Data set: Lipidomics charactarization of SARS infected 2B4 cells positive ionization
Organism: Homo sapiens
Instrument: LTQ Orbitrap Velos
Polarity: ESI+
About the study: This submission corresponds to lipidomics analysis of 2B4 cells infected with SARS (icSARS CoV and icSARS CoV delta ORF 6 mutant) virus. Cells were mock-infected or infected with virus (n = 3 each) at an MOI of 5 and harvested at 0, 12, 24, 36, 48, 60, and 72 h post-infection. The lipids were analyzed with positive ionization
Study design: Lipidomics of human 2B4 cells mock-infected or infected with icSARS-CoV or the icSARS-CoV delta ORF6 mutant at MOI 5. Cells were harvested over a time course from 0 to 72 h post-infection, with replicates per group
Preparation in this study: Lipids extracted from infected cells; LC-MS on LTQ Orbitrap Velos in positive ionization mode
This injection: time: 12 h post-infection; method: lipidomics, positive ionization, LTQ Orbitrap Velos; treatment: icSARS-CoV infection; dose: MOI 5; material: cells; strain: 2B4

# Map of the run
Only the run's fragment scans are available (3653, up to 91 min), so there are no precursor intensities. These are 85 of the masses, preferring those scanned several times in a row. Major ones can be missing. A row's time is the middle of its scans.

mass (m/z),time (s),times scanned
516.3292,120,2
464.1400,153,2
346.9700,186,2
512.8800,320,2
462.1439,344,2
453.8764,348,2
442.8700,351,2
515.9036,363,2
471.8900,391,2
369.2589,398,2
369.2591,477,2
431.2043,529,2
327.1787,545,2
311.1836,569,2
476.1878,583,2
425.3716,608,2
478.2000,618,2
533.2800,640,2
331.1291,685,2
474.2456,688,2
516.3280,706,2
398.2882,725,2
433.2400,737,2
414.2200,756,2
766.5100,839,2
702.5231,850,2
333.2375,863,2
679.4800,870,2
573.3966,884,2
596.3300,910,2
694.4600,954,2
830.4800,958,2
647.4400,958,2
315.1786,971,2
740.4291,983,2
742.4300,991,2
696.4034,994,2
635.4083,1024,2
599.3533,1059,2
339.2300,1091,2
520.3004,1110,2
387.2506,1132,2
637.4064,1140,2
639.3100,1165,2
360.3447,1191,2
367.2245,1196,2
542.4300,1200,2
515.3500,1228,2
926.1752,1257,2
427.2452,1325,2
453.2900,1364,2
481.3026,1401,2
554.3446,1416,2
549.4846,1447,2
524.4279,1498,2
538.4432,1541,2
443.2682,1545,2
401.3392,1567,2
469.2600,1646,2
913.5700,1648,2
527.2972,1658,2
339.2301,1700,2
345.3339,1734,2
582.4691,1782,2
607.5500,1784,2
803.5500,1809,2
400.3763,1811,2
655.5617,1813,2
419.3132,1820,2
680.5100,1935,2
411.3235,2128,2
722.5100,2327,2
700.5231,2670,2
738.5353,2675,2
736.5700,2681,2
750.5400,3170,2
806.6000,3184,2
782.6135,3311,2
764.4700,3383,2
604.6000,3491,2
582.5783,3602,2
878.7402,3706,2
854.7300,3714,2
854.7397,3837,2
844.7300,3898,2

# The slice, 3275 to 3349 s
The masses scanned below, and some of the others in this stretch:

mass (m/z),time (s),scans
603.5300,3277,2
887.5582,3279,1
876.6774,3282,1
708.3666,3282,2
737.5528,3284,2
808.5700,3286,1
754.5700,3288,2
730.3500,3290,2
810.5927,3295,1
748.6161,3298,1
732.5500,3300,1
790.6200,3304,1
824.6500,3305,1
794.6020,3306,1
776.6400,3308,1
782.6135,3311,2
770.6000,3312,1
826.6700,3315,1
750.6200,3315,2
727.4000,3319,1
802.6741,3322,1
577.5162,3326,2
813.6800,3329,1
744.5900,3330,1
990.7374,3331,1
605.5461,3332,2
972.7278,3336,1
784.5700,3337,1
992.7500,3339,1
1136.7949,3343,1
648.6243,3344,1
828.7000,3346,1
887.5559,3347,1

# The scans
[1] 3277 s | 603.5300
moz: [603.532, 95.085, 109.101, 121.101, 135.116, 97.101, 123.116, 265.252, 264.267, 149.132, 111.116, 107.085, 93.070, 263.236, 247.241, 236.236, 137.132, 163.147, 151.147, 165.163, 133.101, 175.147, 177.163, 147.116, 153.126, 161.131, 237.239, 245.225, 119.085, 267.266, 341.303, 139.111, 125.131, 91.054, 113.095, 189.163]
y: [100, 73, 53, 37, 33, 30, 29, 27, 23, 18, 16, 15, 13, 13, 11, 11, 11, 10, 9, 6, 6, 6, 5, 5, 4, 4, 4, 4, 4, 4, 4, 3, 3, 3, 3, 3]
Ion C39H71O4+, likely [M+H-H2O]+ of C39H72O5; structure open. Likely class: Glycerolipids.
Peak formulas, by exact mass:
  93.070 = C7H9+
  95.085 = C7H11+
  97.101 = C7H13+
  107.085 = C8H11+
  109.101 = C8H13+
  111.116 = C8H15+
  119.085 = C9H11+
  121.101 = C9H13+
  123.116 = C9H15+
  133.101 = C10H13+
  135.116 = C10H15+
  137.132 = C10H17+
  139.111 = C9H15O+
  147.116 = C11H15+
  149.132 = C11H17+
  151.147 = C11H19+
  153.126 = C10H17O+
  161.131 = C12H17+
  163.147 = C12H19+
  165.163 = C12H21+
  175.147 = C13H19+
  177.163 = C13H21+
  245.225 = C18H29+
  247.241 = C18H31+
  263.236 = C18H31O+
  265.252 = C18H33O+
  267.266 = C18H35O+
  341.303 = C21H41O3+
  603.532 = C39H71O4+ precursor

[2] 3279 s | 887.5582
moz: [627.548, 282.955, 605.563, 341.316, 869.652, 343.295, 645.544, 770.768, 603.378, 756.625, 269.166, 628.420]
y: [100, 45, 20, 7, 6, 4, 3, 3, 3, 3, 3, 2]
Tentatively the lipid PI 38:4 (C47H83O13P, [M+H]+). A better scan would help confirm this.
Peak formulas, by exact mass:
  605.563 = C43H73O+
  627.548 = C45H71O+

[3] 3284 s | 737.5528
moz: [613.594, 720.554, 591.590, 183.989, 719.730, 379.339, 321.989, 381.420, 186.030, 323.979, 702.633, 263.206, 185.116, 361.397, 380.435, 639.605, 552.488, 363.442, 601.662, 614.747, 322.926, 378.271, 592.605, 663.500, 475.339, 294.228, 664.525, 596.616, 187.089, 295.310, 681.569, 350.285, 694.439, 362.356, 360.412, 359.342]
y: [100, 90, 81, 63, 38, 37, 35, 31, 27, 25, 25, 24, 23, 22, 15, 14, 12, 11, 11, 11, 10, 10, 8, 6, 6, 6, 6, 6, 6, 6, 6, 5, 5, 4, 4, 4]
Ion formula probably C42H78N2O6P+. A better scan would help confirm this.

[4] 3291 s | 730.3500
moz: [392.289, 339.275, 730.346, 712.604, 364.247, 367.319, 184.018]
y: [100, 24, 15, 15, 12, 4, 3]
Formula candidates: C37H52N3O12+ 0.13.

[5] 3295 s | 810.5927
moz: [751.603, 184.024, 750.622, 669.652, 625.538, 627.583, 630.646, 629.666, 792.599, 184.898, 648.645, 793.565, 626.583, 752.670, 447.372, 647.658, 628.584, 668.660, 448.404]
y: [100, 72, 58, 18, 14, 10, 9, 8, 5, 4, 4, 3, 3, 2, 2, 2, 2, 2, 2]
Ion formula probably C46H85NO8P+. A better scan would help confirm this.

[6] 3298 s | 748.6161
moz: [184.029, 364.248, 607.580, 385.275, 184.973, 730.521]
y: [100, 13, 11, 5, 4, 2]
Ion formula probably C42H87NO7P+. A better scan would help confirm this.

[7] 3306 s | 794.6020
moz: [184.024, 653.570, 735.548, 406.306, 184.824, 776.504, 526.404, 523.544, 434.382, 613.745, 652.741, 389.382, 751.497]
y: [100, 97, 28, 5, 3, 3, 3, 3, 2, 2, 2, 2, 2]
Ion formula probably C46H85NO7P+. A better scan would help confirm this.

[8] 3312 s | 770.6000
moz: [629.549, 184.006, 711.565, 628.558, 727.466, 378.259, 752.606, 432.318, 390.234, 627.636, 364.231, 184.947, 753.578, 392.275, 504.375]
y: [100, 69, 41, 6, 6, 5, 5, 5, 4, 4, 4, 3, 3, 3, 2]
Tentatively the lipid PC O-34:0 (C42H86NO7P, [M+Na]+). Another ion of the same compound would help confirm this.
Peak formulas, by exact mass:
  432.318 = C21H48NNaO4P+
  629.549 = C41H73O4+

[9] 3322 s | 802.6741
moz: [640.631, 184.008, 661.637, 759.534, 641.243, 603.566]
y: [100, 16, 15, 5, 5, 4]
Probably HexCer 40:0;O3, C46H91NO9, as [M+H]+. A better scan would help confirm this.
Peak formulas, by exact mass:
  184.008 = C3H6NO8+

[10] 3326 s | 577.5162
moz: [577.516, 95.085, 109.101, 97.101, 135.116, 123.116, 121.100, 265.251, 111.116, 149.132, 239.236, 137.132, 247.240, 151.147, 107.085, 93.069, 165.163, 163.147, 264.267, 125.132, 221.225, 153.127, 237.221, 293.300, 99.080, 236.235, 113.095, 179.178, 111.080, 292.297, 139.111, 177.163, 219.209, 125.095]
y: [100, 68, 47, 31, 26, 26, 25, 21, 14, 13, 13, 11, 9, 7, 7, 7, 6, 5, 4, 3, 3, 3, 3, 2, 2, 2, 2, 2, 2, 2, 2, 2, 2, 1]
Composition C37H69O4+; not identified further. Likely class: Glycerolipids.
Peak formulas, by exact mass:
  93.069 = C7H9+
  95.085 = C7H11+
  97.101 = C7H13+
  107.085 = C8H11+
  109.101 = C8H13+
  111.116 = C8H15+
  121.100 = C9H13+
  123.116 = C9H15+
  125.132 = C9H17+
  135.116 = C10H15+
  137.132 = C10H17+
  149.132 = C11H17+
  151.147 = C11H19+
  163.147 = C12H19+
  165.163 = C12H21+
  221.225 = C16H29+
  239.236 = C16H31O+
  247.240 = C18H31+
  265.251 = C18H33O+
  577.516 = C37H69O4+ precursor

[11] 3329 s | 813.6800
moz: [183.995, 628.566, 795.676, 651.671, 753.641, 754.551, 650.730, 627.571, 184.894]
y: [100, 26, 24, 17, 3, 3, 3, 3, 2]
Ion formula probably C47H94N2O6P+. A better scan would help confirm this.

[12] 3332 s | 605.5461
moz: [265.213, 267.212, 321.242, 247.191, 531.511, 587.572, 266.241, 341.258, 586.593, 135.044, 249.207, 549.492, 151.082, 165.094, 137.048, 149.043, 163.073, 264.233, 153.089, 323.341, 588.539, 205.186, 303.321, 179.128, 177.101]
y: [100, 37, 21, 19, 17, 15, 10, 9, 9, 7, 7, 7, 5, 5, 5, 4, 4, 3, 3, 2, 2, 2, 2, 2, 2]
Composition C39H73O4+; not identified further. A better scan would help confirm this.

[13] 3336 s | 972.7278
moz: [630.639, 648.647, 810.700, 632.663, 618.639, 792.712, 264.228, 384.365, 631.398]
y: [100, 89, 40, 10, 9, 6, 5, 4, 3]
Ion formula probably C54H102NO13+. A better scan would help confirm this.

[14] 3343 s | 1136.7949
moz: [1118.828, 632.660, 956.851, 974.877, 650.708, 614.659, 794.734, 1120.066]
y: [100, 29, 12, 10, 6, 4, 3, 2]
Ion formula probably C60H114NO18+. A better scan would help confirm this. Some main peaks are unassigned, so the spectrum may be mixed.

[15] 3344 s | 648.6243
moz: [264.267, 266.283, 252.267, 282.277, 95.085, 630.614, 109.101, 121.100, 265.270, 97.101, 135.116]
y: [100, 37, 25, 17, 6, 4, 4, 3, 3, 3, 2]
Lipid: Cer 18:1;O2/24:1 (C42H81NO3, [M+H]+).
Peak formulas, by exact mass:
  95.085 = C7H11+
  252.267 = C17H34N+
  264.267 = C18H34N+
  266.283 = C18H36N+
  282.277 = C18H36NO+

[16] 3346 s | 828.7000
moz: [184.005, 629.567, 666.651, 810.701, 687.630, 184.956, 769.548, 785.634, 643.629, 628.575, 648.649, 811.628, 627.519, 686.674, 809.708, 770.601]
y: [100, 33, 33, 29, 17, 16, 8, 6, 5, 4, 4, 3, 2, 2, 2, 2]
Ion formula probably C52H94NO6+. A better scan would help confirm this. Some main peaks are unassigned, so the spectrum may be mixed.

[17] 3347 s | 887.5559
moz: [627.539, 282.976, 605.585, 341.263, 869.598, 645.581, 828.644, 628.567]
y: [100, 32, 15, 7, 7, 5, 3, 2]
Ion formula probably C47H84O13P+. A better scan would help confirm this.

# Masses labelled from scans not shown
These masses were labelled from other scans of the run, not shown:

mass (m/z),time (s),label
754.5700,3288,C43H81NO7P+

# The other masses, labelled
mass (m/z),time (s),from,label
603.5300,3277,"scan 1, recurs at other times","probably C39H72O5 [M+H-H2O]+ (perhaps background, or a peak's tail)"
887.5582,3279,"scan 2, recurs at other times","tentatively PI 38:4, C47H83O13P [M+H]+ (perhaps background, or a peak's tail)"
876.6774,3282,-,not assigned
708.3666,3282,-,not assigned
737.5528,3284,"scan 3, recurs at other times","tentatively C42H78N2O6P+ (perhaps background, or a peak's tail)"
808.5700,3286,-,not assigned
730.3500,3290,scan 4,not assigned
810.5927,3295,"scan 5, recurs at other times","tentatively C46H85NO8P+ (perhaps background, or a peak's tail)"
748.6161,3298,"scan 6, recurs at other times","tentatively C42H87NO7P+ (perhaps background, or a peak's tail)"
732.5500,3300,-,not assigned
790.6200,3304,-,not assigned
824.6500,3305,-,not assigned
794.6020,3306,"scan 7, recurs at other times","tentatively C46H85NO7P+ (perhaps background, or a peak's tail)"
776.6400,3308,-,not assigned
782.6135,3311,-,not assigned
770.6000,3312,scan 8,"tentatively PC O-34:0, C42H86NO7P [M+Na]+"
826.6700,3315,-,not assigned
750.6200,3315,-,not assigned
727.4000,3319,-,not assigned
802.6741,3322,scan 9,"likely HexCer 40:0;O3, C46H91NO9 [M+H]+"
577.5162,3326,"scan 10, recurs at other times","C37H69O4+ (perhaps background, or a peak's tail)"
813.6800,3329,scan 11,tentatively C47H94N2O6P+
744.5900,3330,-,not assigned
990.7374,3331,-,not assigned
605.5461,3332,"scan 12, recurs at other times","probably C39H73O4+ (perhaps background, or a peak's tail)"
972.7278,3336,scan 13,tentatively C54H102NO13+
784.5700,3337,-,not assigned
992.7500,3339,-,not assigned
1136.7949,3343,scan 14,tentatively C60H114NO18+ (the spectrum may be mixed)
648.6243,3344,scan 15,"Cer 18:1;O2/24:1, C42H81NO3 [M+H]+"
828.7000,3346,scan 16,tentatively C52H94NO6+ (the spectrum may be mixed)
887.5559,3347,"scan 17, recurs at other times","tentatively C47H84O13P+ (perhaps background, or a peak's tail)"